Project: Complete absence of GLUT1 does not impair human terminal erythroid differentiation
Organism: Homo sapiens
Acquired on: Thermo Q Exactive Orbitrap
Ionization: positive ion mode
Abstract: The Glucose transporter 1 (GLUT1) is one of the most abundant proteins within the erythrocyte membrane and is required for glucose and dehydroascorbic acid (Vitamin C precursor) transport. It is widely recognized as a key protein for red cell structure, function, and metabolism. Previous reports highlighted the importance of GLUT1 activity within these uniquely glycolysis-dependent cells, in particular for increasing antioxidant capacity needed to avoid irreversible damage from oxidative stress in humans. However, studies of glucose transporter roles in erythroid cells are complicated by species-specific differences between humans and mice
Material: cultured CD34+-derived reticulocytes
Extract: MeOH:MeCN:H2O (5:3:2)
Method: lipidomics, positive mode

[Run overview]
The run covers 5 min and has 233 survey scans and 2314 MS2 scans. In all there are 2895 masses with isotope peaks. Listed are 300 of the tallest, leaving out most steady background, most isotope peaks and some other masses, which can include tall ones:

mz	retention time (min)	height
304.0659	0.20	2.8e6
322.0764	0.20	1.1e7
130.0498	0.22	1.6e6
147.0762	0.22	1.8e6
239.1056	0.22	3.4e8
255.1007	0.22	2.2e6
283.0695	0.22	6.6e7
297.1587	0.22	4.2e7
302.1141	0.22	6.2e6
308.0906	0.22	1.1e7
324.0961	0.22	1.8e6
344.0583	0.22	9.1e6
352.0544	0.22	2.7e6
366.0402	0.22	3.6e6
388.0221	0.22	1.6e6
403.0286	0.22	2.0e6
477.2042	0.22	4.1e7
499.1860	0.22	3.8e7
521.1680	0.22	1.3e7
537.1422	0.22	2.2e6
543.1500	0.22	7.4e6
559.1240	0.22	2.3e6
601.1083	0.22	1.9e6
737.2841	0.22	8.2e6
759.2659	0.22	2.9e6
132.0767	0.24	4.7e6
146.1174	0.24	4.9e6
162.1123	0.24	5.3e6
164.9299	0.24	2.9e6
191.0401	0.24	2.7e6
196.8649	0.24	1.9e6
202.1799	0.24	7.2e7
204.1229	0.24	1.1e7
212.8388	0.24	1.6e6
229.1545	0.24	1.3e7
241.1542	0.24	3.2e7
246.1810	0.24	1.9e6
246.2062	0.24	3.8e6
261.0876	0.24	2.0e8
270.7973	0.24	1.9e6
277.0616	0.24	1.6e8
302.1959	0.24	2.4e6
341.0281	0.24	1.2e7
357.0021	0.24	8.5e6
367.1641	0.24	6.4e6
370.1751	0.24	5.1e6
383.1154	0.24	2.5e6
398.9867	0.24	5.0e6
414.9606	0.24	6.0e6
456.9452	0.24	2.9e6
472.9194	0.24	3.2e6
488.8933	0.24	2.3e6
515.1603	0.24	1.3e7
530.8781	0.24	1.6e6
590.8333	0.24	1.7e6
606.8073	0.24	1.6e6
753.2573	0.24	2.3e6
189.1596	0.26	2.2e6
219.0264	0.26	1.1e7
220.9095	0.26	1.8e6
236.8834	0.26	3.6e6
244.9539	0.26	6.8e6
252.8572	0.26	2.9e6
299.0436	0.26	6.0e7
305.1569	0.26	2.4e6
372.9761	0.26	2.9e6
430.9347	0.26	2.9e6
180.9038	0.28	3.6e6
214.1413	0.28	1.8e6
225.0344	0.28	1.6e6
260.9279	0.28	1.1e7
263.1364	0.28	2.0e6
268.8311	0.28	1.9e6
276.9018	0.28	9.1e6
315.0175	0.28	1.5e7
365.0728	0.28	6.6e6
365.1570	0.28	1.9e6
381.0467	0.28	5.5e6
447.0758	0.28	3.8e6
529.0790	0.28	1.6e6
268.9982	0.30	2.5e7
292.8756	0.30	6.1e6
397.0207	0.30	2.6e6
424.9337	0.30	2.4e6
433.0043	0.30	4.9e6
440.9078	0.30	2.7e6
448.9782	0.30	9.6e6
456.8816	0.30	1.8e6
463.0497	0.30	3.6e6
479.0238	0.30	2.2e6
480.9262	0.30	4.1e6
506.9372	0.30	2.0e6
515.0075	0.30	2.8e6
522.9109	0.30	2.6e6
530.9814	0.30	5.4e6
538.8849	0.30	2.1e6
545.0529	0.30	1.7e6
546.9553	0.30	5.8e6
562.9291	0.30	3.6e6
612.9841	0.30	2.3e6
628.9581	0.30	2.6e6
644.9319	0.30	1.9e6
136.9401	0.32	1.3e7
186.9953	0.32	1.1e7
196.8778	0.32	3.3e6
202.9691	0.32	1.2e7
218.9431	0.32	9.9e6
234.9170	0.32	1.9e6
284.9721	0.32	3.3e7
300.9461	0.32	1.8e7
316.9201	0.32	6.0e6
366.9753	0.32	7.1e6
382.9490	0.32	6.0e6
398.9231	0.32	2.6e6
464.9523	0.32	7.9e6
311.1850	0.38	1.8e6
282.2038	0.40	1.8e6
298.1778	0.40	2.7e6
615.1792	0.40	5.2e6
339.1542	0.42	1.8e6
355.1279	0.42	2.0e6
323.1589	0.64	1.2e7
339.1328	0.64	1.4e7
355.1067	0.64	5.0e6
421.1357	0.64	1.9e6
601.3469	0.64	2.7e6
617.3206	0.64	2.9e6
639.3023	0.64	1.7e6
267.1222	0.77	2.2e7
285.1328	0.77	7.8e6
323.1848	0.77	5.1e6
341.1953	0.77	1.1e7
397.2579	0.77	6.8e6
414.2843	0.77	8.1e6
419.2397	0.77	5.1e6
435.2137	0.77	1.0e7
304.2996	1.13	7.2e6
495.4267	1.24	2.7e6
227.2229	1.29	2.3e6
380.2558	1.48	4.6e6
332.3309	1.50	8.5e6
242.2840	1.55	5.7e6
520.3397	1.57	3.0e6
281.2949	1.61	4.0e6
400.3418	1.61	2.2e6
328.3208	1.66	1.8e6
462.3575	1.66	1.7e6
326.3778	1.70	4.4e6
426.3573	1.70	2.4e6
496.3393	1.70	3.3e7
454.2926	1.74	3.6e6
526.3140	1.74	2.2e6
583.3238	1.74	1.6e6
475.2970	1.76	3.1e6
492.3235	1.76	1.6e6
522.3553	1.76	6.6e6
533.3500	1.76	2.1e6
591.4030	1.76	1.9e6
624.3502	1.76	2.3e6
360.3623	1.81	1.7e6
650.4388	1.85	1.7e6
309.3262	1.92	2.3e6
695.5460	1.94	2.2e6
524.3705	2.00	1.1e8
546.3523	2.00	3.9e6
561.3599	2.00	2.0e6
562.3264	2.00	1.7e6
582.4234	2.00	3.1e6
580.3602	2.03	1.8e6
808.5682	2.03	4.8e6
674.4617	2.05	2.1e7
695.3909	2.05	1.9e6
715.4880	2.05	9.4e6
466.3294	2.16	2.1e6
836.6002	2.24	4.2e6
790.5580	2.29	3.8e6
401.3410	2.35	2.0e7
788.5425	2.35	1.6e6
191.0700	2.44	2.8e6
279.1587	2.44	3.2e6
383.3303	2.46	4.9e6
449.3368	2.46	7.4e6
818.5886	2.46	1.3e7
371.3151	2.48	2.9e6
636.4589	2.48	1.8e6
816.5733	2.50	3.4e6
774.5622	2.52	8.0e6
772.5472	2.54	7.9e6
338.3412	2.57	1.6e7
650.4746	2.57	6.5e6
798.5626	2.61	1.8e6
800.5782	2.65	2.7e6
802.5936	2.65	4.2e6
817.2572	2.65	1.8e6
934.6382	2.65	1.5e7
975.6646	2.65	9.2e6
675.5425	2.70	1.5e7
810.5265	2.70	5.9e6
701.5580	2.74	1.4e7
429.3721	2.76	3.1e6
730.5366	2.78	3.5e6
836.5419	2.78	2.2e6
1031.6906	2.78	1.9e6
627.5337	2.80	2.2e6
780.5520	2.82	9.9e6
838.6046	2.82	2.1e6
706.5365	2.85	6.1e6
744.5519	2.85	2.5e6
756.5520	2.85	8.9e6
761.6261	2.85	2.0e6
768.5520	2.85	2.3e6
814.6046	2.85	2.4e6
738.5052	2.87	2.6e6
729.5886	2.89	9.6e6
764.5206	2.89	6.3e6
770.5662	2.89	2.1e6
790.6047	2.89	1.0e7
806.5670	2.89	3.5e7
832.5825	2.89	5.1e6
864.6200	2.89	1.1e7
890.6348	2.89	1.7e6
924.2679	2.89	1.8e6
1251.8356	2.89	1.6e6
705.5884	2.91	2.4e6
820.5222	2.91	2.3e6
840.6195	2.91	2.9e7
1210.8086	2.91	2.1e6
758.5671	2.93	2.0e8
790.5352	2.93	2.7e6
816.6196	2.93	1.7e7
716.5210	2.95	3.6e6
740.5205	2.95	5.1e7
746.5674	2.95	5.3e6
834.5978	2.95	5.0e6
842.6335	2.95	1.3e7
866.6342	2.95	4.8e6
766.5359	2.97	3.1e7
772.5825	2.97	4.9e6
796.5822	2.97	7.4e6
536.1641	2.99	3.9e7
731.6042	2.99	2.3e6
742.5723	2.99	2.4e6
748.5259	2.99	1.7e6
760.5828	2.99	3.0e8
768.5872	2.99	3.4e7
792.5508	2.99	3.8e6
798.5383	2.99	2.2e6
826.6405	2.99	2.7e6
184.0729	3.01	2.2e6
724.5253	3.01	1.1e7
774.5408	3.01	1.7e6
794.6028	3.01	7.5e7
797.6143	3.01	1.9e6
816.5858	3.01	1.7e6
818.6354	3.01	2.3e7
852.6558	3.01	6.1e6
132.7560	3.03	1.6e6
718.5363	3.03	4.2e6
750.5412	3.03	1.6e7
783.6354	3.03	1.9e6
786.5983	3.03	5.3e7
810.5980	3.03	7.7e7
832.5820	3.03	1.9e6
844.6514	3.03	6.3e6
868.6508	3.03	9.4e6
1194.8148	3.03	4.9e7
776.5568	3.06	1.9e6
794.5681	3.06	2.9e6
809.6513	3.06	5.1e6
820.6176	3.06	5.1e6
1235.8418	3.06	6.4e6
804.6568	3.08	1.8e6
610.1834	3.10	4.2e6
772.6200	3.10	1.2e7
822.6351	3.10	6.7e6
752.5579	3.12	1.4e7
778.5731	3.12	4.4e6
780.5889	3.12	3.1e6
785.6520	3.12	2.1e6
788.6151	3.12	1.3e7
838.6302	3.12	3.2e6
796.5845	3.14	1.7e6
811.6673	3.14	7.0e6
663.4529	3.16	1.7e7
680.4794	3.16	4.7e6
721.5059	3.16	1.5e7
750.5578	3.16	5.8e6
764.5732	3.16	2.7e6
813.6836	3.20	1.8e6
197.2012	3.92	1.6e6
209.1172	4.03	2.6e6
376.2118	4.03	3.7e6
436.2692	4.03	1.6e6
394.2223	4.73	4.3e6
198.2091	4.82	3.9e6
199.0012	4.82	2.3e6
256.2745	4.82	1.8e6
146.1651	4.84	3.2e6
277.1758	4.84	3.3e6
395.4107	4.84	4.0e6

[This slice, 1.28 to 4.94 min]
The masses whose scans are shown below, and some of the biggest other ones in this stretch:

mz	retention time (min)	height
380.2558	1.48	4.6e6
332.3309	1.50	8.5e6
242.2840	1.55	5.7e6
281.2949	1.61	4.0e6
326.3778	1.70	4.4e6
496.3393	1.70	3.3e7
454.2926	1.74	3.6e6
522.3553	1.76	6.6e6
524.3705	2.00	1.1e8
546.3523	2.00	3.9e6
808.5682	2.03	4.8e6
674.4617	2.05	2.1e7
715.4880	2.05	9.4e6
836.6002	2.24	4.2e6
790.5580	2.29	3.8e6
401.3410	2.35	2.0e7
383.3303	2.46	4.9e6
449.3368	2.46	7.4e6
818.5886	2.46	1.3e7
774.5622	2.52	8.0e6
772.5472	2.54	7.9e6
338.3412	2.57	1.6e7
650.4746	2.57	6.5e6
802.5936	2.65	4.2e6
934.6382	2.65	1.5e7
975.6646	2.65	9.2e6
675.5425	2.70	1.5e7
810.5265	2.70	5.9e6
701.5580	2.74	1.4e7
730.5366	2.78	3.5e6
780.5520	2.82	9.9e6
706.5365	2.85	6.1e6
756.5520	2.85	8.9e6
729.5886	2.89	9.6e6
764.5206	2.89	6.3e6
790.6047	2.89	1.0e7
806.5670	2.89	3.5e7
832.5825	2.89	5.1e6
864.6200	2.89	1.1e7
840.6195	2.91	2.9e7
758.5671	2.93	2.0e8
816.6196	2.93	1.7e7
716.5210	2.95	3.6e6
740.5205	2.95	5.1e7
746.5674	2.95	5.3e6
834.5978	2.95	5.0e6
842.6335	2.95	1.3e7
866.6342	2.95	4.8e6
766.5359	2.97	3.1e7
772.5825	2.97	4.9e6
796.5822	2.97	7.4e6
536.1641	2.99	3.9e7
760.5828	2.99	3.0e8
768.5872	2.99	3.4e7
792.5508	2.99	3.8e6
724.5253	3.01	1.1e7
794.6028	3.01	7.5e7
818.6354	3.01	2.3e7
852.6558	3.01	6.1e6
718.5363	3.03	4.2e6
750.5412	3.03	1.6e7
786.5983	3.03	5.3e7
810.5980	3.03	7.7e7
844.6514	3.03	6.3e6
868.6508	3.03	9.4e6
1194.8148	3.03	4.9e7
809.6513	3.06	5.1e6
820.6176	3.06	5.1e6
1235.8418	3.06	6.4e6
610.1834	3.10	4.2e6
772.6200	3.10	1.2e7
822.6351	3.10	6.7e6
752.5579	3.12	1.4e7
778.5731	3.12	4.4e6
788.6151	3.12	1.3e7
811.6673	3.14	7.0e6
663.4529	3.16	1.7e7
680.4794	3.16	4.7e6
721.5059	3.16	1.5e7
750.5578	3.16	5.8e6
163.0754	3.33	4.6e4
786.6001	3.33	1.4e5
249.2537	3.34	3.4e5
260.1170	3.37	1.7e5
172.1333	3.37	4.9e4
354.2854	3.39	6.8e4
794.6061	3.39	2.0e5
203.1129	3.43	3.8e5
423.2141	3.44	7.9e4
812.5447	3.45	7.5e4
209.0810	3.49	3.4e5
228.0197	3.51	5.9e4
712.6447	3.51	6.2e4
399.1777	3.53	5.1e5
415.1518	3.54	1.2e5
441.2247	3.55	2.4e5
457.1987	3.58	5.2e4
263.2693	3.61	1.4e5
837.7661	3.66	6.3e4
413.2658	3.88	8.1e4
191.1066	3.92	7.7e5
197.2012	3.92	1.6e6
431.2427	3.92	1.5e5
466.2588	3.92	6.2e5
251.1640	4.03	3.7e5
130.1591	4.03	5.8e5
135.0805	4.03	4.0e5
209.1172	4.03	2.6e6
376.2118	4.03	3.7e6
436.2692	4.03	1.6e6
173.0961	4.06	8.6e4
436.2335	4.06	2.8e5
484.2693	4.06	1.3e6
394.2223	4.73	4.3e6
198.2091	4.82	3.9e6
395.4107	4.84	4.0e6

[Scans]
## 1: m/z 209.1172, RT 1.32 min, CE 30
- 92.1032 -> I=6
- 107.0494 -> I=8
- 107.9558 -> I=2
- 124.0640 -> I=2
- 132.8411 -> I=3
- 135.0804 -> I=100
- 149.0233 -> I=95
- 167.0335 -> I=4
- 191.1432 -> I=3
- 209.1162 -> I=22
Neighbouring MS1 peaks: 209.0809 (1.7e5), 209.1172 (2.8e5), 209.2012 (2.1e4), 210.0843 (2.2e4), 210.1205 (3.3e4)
Ion formula C12H17O3+; adduct and structure open. May be an in-source fragment. (p = 0.99).
Peak assignments: 107.0494 C7H7O+ | 135.0804 C9H11O+ loss of C3H6O2 | 209.1162 C12H17O3+ (precursor)

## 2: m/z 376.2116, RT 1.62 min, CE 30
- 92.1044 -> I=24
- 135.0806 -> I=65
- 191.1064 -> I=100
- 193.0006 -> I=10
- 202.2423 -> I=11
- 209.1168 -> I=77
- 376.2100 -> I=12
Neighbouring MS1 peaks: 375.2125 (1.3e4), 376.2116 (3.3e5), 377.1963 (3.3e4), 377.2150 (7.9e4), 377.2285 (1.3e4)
[M+NH4]+ of C21H26O5, probably Bisphenol A (2,3-dihydroxypropyl) glycidyl ether, CC(C)(c1ccc(OCC(O)CO)cc1)c1ccc(OCC2CO2)cc1. (p = 0.87). Class: Benzene and substituted derivatives.
Peak assignments: 135.0806 C9H11O+ | 191.1064 C12H15O2+ from *C(C)(C)c1ccc(OCC2CO2)cc1 | 376.2100 C21H30NO5+ (precursor)
Possible structures for C21H26O5 [M+NH4]+ (probability): 0.87 Bisphenol A (2,3-dihydroxypropyl) glycidyl ether, CC(C)(c1ccc(OCC(O)CO)cc1)c1ccc(OCC2CO2)cc1 | 0.13 not listed

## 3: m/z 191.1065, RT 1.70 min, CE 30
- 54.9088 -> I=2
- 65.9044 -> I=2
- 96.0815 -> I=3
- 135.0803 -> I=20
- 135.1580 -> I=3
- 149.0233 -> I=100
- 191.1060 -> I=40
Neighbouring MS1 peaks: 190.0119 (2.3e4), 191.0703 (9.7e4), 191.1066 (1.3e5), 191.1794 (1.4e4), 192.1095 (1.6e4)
Ion formula C12H15O2+; adduct and structure open. Another ion of the same compound would help confirm this. Much of the strong signal is not assigned to this ion. The spectrum may be mixed.

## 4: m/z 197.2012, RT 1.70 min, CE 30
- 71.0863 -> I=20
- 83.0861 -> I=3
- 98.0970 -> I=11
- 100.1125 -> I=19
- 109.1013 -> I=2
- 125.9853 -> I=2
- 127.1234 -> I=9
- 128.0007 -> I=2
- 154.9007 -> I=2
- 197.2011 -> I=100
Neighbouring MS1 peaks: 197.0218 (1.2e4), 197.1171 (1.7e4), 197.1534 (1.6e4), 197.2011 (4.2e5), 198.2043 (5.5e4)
Ion formula C12H25N2+; adduct and structure open. (p = 0.99).
Peak assignments: 71.0863 C5H11+ | 83.0861 C6H11+ | 98.0970 C6H12N+ loss of C6H13N | 100.1125 C6H14N+ loss of C6H11N | 109.1013 C8H13+ loss of C4H12N2 | 127.1234 C7H15N2+ loss of C5H10 | 197.2011 C12H25N2+ (precursor)

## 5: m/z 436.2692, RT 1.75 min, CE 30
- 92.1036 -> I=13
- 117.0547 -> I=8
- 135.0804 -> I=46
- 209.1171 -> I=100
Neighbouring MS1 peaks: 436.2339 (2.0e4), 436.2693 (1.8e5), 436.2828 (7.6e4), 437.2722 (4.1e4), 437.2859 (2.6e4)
[M+NH4]+ of C24H34O6, probably CC(C)OCC(O)COc1ccc(C(C)(C)c2ccc(OCC(O)CO)cc2)cc1. (p = 0.78).
Peak assignments: 117.0547 C5H9O3+ | 135.0804 C9H11O+ | 209.1171 C12H17O3+
Possible structures for C24H34O6 [M+NH4]+ (probability): 0.78 CC(C)OCC(O)COc1ccc(C(C)(C)c2ccc(OCC(O)CO)cc2)cc1 | 0.22 not listed

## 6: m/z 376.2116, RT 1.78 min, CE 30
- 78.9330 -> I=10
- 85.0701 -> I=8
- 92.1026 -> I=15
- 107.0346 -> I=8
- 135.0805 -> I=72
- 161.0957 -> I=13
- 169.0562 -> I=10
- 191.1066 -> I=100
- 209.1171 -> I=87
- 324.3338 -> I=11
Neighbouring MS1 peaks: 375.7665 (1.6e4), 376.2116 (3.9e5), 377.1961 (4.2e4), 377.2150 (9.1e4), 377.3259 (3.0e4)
[M+NH4]+ of C21H26O5, probably Bisphenol A (2,3-dihydroxypropyl) glycidyl ether, CC(C)(c1ccc(OCC(O)CO)cc1)c1ccc(OCC2CO2)cc1. (p = 0.86). Class: Benzene and substituted derivatives.
Peak assignments: 107.0346 C3H7O4+ | 135.0805 C9H11O+ | 161.0957 C11H13O+ | 191.1066 C12H15O2+ from *C(C)(C)c1ccc(OCC2CO2)cc1 | 209.1171 C12H17O3+ from *C(C)(C)c1ccc(OCC(O)CO)cc1
Possible structures for C21H26O5 [M+NH4]+ (probability): 0.86 Bisphenol A (2,3-dihydroxypropyl) glycidyl ether, CC(C)(c1ccc(OCC(O)CO)cc1)c1ccc(OCC2CO2)cc1 | 0.14 not listed

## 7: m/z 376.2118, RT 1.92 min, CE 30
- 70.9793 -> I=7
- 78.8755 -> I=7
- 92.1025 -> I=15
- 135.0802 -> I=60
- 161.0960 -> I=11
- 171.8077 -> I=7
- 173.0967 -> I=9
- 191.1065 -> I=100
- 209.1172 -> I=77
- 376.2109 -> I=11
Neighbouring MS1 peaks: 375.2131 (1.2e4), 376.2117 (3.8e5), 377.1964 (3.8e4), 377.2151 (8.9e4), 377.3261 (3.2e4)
Level 2: Bisphenol A (2,3-dihydroxypropyl) glycidyl ether | C21H26O5 | [M+NH4]+ | CC(C)(c1ccc(OCC(O)CO)cc1)c1ccc(OCC2CO2)cc1.
Peak assignments: 135.0802 C9H11O+ | 161.0960 C11H13O+ | 173.0967 C12H13O+ | 191.1065 C12H15O2+ from *C(C)(C)c1ccc(OCC2CO2)cc1 | 209.1172 C12H17O3+ from *C(C)(C)c1ccc(OCC(O)CO)cc1 | 376.2109 C21H30NO5+ (precursor)

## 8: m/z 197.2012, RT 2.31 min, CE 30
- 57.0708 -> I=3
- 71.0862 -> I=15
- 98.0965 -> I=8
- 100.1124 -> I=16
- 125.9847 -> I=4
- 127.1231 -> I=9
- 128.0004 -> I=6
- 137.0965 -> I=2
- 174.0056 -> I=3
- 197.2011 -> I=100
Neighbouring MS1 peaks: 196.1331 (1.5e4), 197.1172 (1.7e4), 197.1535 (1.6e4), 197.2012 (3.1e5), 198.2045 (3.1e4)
Ion formula C12H25N2+; adduct and structure open. (p = 0.99).
Peak assignments: 57.0708 C4H9+ | 71.0862 C5H11+ | 98.0965 C6H12N+ loss of C6H13N | 100.1124 C6H14N+ loss of C6H11N | 127.1231 C7H15N2+ loss of C5H10 | 197.2011 C12H25N2+ (precursor)

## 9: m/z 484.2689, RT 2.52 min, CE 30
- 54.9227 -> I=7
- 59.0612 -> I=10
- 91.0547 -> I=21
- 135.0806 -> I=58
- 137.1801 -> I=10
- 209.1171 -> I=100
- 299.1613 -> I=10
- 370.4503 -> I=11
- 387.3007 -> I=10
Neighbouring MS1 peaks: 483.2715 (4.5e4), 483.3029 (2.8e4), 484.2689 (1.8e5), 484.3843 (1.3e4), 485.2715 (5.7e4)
Ion C28H38NO6+, likely [M+NH4]+ of C28H34O6; structure open. (p = 0.97). Class: Benzene and substituted derivatives.
Peak assignments: 91.0547 C7H7+ | 135.0806 C9H11O+ | 209.1171 C12H17O3+
Possible structures for C28H34O6 [M+NH4]+ (probability): 0.22 CC(C)(c1ccc(OCC(O)CO)cc1)c1ccc(OCC(O)COCc2ccccc2)cc1 (in silico) | 0.78 not listed

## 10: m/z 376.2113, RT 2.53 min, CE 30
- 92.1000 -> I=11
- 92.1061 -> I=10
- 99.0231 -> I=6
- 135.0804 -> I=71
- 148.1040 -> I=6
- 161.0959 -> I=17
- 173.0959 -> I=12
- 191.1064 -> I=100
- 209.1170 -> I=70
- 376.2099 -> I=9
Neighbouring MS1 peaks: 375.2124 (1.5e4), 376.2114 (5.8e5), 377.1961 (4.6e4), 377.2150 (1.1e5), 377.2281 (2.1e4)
Level 2: Bisphenol A (2,3-dihydroxypropyl) glycidyl ether | C21H26O5 | [M+NH4]+ | CC(C)(c1ccc(OCC(O)CO)cc1)c1ccc(OCC2CO2)cc1.
Peak assignments: 135.0804 C9H11O+ | 161.0959 C11H13O+ | 173.0959 C12H13O+ | 191.1064 C12H15O2+ from *C(C)(C)c1ccc(OCC2CO2)cc1 | 209.1170 C12H17O3+ from *C(C)(C)c1ccc(OCC(O)CO)cc1 | 376.2099 C21H30NO5+ (precursor)

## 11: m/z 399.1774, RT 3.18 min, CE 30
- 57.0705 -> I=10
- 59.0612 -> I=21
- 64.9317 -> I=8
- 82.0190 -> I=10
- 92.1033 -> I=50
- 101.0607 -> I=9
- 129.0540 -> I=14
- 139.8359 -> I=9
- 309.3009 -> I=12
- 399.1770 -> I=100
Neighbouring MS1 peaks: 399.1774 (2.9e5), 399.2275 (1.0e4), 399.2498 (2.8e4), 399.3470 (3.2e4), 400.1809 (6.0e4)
Ion formula C21H28NaO6+; adduct and structure open. Another ion of the same compound would help confirm this.

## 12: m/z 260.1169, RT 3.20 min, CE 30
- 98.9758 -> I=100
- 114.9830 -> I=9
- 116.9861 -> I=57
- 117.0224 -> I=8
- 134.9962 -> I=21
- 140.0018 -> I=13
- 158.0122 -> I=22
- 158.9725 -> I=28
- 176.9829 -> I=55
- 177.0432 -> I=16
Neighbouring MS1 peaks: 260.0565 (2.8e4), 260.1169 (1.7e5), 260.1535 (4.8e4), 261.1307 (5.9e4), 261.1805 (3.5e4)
Probably not a sample metabolite as such: calcium adduct ion, CaC10H22NO4+. (p = 0.93)

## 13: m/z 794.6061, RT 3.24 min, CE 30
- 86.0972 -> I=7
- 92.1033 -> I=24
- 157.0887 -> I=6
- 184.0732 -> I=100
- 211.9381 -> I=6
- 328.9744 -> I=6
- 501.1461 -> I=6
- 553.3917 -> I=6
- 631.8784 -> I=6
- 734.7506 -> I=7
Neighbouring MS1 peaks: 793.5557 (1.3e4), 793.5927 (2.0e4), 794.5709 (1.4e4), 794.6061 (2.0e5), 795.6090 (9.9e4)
Level 3: PC O-38:5 | C46H84NO7P | [M+H]+.
Peak assignments: 86.0972 C5H12N+ | 184.0732 C5H15NO4P+

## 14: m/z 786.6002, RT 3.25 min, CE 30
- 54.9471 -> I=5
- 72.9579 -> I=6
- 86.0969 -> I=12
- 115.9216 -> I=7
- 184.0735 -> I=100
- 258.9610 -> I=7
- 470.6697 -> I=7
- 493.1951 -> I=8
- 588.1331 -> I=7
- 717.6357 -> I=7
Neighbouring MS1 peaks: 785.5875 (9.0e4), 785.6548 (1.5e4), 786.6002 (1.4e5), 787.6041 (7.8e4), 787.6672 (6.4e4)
PC 36:2, C44H84NO8P, [M+H]+; phosphatidylcholine by its class-specific fragments.
Peak assignments: 86.0969 C5H12N+ | 184.0735 C5H15NO4P+

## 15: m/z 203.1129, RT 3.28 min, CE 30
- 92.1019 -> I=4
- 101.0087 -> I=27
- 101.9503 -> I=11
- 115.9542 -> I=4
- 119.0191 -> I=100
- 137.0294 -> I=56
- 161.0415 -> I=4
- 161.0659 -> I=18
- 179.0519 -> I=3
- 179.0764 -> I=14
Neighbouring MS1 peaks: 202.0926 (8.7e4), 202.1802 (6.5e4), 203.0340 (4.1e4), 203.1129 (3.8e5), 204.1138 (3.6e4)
Probably not a sample metabolite as such: magnesium adduct ion, MgC8H19O4+. (p = 0.80)

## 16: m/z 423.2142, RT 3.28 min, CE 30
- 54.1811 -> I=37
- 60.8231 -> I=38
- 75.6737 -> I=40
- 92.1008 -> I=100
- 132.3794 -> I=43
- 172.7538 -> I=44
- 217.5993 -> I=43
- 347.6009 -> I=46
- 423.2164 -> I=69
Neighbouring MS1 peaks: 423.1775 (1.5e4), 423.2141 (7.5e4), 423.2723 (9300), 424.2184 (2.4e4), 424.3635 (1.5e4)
Ion formula C24H32NaO5+; adduct and structure open. Another ion of the same compound would help confirm this. Much of the strong signal is not assigned to this ion.

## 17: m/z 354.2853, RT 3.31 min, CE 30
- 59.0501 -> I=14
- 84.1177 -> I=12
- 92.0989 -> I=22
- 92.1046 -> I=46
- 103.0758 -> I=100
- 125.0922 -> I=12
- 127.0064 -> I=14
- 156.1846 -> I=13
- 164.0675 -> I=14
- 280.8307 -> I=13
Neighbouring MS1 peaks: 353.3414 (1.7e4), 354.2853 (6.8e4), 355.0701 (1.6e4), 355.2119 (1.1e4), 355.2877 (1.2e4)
Ion formula C17H40NO6+; adduct and structure open. A better scan would help confirm this. Much of the strong signal is not assigned to this ion.

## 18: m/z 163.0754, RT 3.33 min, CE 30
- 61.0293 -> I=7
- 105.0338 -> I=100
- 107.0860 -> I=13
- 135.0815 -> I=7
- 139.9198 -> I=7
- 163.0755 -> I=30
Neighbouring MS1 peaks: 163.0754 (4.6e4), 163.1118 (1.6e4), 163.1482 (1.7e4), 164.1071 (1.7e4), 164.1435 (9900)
Ion formula C10H11O2+; adduct and structure open. (p = 0.94).
Peak assignments: 61.0293 C2H5O2+ | 105.0338 C7H5O+ loss of C3H6O | 107.0860 C8H11+ loss of C2O2 | 135.0815 C9H11O+ loss of CO | 163.0755 C10H11O2+ (precursor)

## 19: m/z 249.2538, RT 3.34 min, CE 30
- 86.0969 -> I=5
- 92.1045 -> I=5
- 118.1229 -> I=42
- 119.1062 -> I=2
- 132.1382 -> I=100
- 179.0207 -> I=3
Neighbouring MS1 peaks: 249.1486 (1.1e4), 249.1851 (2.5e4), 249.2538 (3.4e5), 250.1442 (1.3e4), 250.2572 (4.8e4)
Not annotated.

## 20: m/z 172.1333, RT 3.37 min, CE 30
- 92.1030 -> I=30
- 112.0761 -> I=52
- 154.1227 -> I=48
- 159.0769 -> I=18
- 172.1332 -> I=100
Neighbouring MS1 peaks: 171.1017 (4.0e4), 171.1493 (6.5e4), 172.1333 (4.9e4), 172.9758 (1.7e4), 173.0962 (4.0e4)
Ion C9H18NO2+, likely [M+H]+ of C9H17NO2; structure open. (p = 0.75).
Peak assignments: 112.0761 C6H10NO+ loss of C3H8O | 154.1227 C9H16NO+ loss of H2O | 172.1332 C9H18NO2+ (precursor)
Possible structures for C9H17NO2 [M+H]+ (probability): 0.17 gabapentin, NCC1(CC(=O)O)CCCCC1 | 0.83 not listed

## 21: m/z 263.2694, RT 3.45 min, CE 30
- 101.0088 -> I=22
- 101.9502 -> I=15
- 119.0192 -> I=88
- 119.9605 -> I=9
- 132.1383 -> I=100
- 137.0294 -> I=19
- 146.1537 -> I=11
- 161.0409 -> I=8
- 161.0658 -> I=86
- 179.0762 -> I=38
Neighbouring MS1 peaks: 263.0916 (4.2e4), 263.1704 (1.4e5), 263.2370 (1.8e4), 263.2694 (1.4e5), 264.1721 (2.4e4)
Tentative composition C14H35N2O2+. Much of the strong signal is not assigned to this ion. The spectrum may be mixed.

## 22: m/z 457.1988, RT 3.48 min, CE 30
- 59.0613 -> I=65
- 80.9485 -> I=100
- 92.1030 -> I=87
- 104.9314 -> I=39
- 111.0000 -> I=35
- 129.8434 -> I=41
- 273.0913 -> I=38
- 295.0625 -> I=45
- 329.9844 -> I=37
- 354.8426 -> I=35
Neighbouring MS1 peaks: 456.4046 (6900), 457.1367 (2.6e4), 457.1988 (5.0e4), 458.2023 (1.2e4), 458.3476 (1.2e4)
Ion formula C24H34KO6+; adduct and structure open. Another ion of the same compound would help confirm this. Much of the strong signal is not assigned to this ion.

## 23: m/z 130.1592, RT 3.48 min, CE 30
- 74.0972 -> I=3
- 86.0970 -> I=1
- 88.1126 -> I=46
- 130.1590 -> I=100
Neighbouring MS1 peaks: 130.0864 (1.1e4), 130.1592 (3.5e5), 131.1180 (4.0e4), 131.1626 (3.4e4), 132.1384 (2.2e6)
Ion formula C8H20N+; adduct and structure open. (p = 1.00).
Peak assignments: 74.0972 C4H12N+ loss of C4H8 | 88.1126 C5H14N+ loss of C3H6 | 130.1590 C8H20N+ (precursor)

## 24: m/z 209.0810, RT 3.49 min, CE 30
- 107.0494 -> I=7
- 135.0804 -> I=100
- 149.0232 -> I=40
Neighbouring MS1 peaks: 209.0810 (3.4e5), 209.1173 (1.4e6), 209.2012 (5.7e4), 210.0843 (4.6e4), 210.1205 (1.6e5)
Ion C11H13O4+, likely [M+H]+ of C11H12O4; structure open. (p = 0.79) The spectrum may be mixed.
Peak assignments: 107.0494 C7H7O+ | 135.0804 C9H11O+ loss of C2H2O3 | 149.0232 C8H5O3+ loss of C3H8O

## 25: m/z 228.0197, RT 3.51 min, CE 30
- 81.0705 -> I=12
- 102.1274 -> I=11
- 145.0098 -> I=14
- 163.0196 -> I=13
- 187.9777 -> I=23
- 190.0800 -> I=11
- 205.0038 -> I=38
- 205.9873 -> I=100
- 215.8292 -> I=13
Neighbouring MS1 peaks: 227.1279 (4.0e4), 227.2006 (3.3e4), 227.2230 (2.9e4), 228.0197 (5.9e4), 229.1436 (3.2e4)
Reads as inorganic or metal-containing ion. A better scan would help confirm this. (p = 0.78) The spectrum may be mixed.

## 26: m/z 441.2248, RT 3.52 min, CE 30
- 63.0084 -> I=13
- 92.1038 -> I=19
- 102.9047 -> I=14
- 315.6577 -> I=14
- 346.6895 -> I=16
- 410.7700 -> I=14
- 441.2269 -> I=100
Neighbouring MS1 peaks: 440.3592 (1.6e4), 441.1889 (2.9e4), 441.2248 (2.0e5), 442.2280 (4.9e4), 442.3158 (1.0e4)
Ion formula C24H34NaO6+; adduct and structure open. Another ion of the same compound would help confirm this.

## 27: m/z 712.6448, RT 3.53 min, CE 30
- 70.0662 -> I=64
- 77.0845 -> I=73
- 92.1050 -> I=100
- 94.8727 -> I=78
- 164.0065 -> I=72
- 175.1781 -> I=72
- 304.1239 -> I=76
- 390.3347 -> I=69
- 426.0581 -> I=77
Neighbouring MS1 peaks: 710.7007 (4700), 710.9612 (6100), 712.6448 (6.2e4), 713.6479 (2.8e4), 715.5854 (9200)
Tentative composition C43H86NO6+. A better scan would help confirm this. Much of the strong signal is not assigned to this ion.

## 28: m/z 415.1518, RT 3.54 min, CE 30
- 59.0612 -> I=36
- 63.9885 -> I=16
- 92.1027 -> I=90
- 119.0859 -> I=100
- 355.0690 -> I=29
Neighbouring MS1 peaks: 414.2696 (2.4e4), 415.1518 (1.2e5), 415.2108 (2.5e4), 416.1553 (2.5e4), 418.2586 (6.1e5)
Ion formula C21H28KO6+; adduct and structure open. Another ion of the same compound would help confirm this. Much of the strong signal is not assigned to this ion.

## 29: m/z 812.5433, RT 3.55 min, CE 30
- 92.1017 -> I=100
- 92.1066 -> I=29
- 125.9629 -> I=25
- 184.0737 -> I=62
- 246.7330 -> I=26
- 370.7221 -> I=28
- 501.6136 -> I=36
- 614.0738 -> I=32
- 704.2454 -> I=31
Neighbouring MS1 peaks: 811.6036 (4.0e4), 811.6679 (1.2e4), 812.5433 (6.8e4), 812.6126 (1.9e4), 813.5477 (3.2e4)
Tentative composition C44H79NO10P+. A better scan would help confirm this. Much of the strong signal is not assigned to this ion.

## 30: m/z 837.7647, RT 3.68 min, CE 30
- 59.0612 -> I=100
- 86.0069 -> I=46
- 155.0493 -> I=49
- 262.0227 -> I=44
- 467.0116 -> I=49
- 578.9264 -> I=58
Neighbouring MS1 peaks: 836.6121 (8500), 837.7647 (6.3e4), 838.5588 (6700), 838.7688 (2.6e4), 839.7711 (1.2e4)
Tentative composition C51H101N2O6+. Another ion of the same compound would help confirm this.

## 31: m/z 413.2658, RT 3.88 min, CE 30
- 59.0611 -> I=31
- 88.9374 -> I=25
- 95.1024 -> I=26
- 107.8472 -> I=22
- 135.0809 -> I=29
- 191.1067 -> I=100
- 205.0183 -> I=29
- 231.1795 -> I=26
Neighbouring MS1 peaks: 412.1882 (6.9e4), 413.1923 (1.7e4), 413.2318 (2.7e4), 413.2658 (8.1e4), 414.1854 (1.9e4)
Not annotated.

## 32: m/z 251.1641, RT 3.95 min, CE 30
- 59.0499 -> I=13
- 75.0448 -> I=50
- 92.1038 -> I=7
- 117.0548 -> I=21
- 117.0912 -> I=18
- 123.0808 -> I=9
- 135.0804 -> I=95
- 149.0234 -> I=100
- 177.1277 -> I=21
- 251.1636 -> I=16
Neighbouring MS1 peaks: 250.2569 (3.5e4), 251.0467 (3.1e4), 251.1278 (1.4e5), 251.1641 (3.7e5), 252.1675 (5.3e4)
Ion formula C15H23O3+; adduct and structure open. (p = 0.99).
Peak assignments: 59.0499 C3H7O+ | 75.0448 C3H7O2+ | 117.0548 C5H9O3+ | 117.0912 C6H13O2+ | 123.0808 C8H11O+ | 135.0804 C9H11O+ | 177.1277 C12H17O+ loss of C3H6O2 | 251.1636 C15H23O3+ (precursor)

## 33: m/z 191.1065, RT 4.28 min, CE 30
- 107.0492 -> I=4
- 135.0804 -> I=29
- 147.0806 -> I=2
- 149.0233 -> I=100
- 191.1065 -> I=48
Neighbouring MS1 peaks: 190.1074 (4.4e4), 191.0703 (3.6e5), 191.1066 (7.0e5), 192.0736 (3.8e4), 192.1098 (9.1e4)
Ion formula C12H15O2+; adduct and structure open. Another ion of the same compound would help confirm this. Much of the strong signal is not assigned to this ion.

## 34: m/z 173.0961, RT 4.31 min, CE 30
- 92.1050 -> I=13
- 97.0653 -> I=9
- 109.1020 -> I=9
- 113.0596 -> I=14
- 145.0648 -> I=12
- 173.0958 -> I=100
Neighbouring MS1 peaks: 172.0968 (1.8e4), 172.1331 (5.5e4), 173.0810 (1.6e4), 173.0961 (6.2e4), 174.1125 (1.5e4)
This mass peaks at the same time as that of scan 10, whose fragments include this mass, so it may be a piece broken off in the ion source. From this scan alone: Tentative composition C12H13O+. A better scan would help confirm this. The spectrum may be mixed.

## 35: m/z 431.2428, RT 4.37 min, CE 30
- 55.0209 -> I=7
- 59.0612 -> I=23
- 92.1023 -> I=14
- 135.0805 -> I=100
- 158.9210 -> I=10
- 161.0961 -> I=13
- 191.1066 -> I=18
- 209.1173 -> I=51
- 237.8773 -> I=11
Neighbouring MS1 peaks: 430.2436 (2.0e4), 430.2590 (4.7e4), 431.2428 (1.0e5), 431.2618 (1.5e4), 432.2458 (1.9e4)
Ion C25H35O6+, likely [M+H]+ of C25H34O6; structure open. (p = 0.76). Class: Benzene and substituted derivatives.
Peak assignments: 135.0805 C9H11O+ | 161.0961 C11H13O+ | 191.1066 C12H15O2+ | 209.1173 C12H17O3+

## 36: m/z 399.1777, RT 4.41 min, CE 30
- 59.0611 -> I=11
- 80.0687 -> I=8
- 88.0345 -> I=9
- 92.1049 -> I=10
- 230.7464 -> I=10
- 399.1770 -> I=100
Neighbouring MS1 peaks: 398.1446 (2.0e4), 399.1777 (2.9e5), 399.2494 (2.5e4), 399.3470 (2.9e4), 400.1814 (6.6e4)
Ion formula C21H28NaO6+; adduct and structure open. Another ion of the same compound would help confirm this.

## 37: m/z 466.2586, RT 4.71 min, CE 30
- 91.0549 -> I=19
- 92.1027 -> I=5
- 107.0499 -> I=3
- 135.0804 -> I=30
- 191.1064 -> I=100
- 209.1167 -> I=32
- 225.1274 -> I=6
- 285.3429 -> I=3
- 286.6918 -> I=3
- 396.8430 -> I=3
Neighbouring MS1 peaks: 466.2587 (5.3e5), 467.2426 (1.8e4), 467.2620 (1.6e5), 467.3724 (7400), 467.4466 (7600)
Ion C28H36NO5+, likely [M+NH4]+ of C28H32O5; structure open. (p = 0.93). Class: Benzene and substituted derivatives.
Peak assignments: 91.0549 C7H7+ | 135.0804 C9H11O+ | 191.1064 C12H15O2+ | 225.1274 C16H17O+
Possible structures for C28H32O5 [M+NH4]+ (probability): 0.19 CC(C)(c1ccc(OCC(O)COCc2ccccc2)cc1)c1ccc(OCC2CO2)cc1 (in silico) | 0.81 not listed

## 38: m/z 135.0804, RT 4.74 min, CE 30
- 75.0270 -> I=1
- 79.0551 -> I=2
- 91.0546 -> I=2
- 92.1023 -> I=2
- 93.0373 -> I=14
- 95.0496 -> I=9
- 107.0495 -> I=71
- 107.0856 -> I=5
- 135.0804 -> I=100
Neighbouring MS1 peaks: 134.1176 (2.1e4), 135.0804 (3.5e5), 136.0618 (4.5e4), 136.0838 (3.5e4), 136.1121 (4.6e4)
This mass peaks at the same time as that of scan 2, which has this ion among its fragments, so it may be a piece formed before the scan. Without that clue: Ion formula C9H11O+; adduct and structure open. (p = 1.00). Class: Phenol ethers.
Peak assignments: 95.0496 C6H7O+ loss of C3H4 | 107.0495 C7H7O+ loss of C2H4 | 107.0856 C8H11+ loss of CO | 135.0804 C9H11O+ (precursor)

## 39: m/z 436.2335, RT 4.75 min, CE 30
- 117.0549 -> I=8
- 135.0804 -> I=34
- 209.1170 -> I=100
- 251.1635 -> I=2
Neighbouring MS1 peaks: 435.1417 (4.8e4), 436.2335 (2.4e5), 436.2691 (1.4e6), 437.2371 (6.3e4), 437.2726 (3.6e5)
Ion C23H34NO7+, likely [M+NH4]+ of C23H30O7; structure open. (p = 0.96).
Peak assignments: 117.0549 C5H9O3+ | 135.0804 C9H11O+ | 209.1170 C12H17O3+
Possible structures for C23H30O7 [M+NH4]+ (probability): 0.20 CC(=O)OCC(O)COc1ccc(C(C)(C)c2ccc(OCC(O)CO)cc2)cc1 (in silico) | 0.04 CC(=O)OC(CO)COc1ccc(C(C)(C)c2ccc(OCC(O)CO)cc2)cc1 (in silico) | 0.76 not listed

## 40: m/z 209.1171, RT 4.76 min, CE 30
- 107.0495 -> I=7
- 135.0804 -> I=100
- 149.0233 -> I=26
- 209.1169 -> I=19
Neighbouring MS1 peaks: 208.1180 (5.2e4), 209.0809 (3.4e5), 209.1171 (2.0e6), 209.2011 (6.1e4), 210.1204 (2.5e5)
This mass peaks at the same time as that of scan 6, whose fragments include this mass, so it may be a piece formed before the scan. From this scan alone: Ion formula C12H17O3+; adduct and structure open. May be an in-source fragment. (p = 0.99).
Peak assignments: 107.0495 C7H7O+ | 135.0804 C9H11O+ loss of C3H6O2 | 209.1169 C12H17O3+ (precursor)

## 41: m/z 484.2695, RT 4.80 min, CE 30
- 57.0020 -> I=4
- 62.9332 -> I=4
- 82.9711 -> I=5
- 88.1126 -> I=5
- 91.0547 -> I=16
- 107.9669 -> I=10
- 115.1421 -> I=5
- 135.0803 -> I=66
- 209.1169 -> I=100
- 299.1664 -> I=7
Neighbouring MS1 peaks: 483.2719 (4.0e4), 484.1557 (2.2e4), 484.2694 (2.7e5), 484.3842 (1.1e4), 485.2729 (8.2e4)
Ion C28H38NO6+, likely [M+NH4]+ of C28H34O6; structure open. (p = 0.98). Class: Benzene and substituted derivatives.
Peak assignments: 91.0547 C7H7+ | 135.0803 C9H11O+ | 209.1169 C12H17O3+
Possible structures for C28H34O6 [M+NH4]+ (probability): 0.22 CC(C)(c1ccc(OCC(O)CO)cc1)c1ccc(OCC(O)COCc2ccccc2)cc1 (in silico) | 0.78 not listed

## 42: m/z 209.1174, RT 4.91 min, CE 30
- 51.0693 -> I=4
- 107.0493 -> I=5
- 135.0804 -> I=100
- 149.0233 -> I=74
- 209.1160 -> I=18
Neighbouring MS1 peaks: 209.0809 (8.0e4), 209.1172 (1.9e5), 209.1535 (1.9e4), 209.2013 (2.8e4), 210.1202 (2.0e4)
This mass peaks at the same time as that of scan 6, which has this ion among its fragments, so it may be a piece broken off in the ion source. Going by this scan only: Ion formula C12H17O3+; adduct and structure open. May be an in-source fragment. (p = 0.99).
Peak assignments: 107.0493 C7H7O+ | 135.0804 C9H11O+ loss of C3H6O2 | 209.1160 C12H17O3+ (precursor)

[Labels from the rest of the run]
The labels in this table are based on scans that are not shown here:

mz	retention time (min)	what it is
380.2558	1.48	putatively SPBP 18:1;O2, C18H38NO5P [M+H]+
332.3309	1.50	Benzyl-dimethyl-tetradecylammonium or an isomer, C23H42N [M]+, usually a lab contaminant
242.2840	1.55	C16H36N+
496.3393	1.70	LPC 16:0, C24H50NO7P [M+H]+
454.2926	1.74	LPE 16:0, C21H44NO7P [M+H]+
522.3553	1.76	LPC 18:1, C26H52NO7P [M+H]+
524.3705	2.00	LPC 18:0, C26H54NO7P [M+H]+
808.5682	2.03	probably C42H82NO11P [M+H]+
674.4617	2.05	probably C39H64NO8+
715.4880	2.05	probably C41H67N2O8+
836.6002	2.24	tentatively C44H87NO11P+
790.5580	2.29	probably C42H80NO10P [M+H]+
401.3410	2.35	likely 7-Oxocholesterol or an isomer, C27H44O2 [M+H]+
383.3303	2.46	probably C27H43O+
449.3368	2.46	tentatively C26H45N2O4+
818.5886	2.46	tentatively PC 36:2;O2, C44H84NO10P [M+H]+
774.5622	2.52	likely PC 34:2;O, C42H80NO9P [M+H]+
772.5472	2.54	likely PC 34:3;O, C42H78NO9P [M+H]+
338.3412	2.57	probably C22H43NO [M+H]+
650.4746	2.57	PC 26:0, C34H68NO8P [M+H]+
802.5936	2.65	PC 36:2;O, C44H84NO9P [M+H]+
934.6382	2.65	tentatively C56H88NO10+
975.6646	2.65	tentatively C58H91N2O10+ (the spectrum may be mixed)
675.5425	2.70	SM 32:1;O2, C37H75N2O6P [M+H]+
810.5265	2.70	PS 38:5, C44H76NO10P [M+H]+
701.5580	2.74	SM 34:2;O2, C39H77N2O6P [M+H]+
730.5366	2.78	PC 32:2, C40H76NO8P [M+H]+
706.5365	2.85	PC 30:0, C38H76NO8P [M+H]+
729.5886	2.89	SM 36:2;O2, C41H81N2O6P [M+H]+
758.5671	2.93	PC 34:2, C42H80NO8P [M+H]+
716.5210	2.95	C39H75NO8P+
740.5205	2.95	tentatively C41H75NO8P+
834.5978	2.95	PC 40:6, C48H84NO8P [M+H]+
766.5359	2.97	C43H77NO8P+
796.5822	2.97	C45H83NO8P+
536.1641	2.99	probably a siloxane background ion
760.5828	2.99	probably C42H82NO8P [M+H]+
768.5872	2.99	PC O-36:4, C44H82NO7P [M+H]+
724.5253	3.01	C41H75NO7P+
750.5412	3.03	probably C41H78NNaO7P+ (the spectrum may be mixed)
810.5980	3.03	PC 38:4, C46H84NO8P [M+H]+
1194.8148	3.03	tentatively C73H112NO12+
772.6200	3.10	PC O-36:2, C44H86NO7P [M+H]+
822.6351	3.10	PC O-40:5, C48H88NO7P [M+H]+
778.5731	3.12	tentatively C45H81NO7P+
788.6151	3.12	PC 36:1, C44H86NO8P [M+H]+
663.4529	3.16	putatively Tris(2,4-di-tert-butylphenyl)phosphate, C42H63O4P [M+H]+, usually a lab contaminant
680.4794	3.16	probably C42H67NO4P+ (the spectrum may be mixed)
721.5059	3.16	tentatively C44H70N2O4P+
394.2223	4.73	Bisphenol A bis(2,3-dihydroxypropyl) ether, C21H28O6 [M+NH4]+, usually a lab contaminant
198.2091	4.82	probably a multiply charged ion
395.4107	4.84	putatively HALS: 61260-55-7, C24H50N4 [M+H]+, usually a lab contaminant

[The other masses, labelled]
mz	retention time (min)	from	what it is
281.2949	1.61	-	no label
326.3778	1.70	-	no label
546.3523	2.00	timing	probably [M+Na]+ of the molecule that gives 524.3705 (LPC 18:0)
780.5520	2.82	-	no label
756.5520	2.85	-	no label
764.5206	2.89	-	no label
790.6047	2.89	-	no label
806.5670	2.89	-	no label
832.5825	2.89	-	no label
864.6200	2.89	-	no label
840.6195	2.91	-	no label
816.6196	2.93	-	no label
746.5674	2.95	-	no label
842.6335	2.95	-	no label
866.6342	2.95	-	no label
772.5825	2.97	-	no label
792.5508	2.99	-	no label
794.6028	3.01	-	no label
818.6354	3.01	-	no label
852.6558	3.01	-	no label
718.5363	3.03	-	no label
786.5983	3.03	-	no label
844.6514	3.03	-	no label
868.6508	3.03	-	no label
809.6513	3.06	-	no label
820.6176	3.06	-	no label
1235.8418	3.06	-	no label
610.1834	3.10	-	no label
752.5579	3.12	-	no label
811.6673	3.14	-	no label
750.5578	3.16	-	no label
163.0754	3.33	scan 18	C10H11O2+
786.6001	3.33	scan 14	PC 36:2, C44H84NO8P [M+H]+
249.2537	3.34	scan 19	no label
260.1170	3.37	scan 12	probably a calcium adduct ion
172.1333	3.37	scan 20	probably C9H17NO2 [M+H]+
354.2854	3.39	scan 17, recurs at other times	probably C17H40NO6+ (the spectrum may be mixed) (perhaps background, or a peak's tail)
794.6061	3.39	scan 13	PC O-38:5, C46H84NO7P [M+H]+
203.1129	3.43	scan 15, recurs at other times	probably a magnesium adduct ion (perhaps background, or a peak's tail)
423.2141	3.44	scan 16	probably C24H32NaO5+ (the spectrum may be mixed)
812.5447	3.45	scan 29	tentatively C44H79NO10P+ (the spectrum may be mixed)
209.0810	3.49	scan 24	probably C11H12O4 [M+H]+ (the spectrum may be mixed)
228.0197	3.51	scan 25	probably an inorganic or metal-containing ion
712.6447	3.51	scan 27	tentatively C43H86NO6+ (the spectrum may be mixed)
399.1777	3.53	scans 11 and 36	probably C21H28NaO6+
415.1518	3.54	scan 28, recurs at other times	probably C21H28KO6+ (the spectrum may be mixed) (perhaps background, or a peak's tail)
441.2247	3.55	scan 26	probably C24H34NaO6+
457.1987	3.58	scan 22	probably C24H34KO6+ (the spectrum may be mixed)
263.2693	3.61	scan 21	tentatively C14H35N2O2+ (the spectrum may be mixed)
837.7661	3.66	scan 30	tentatively C51H101N2O6+
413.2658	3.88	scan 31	no label
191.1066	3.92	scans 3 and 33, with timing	C12H15O2+, probably an in-source fragment of the molecule that gives 466.2588 (C28H32O5)
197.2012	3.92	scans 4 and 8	C12H25N2+
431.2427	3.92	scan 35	probably C25H34O6 [M+H]+
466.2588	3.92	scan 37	probably C28H32O5 [M+NH4]+
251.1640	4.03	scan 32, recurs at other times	C15H23O3+ (perhaps background, or a peak's tail)
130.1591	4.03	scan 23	C8H20N+
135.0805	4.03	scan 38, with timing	C9H11O+, probably an in-source fragment of the molecule that gives 376.2118 (C21H26O5), usually a lab contaminant
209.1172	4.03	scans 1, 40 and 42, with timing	C12H17O3+, probably an in-source fragment of the molecule that gives 484.2693 (C28H34O6)
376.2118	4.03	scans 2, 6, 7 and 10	likely Bisphenol A (2,3-dihydroxypropyl) glycidyl ether, C21H26O5 [M+NH4]+, usually a lab contaminant
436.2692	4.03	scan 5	likely CC(C)OCC(O)COc1ccc(C(C)(C)c2ccc(OCC(O)CO)cc2)cc1, C24H34O6 [M+NH4]+, usually a lab contaminant
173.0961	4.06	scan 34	tentatively C12H13O+ (the spectrum may be mixed)
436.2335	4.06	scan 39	probably C23H30O7 [M+NH4]+
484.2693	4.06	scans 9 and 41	probably C28H34O6 [M+NH4]+

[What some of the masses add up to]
- At 2.00 min, 2 masses probably come from one molecule, LPC 18:0 (C26H54NO7P): 524.3705 [M+H]+ and 546.3523 [M+Na]+.
- At 3.92 min, 2 masses probably come from one molecule, C28H32O5: 466.2588 [M+NH4]+ and 191.1066 fragment.
- At 4.03 min, 2 masses probably come from one molecule, likely Bisphenol A (2,3-dihydroxypropyl) glycidyl ether (C21H26O5), usually a lab contaminant: 376.2118 [M+NH4]+ and 135.0805 fragment.
- At 4.06 min, 2 masses probably come from one molecule, C28H34O6: 484.2693 [M+NH4]+ and 209.1172 fragment.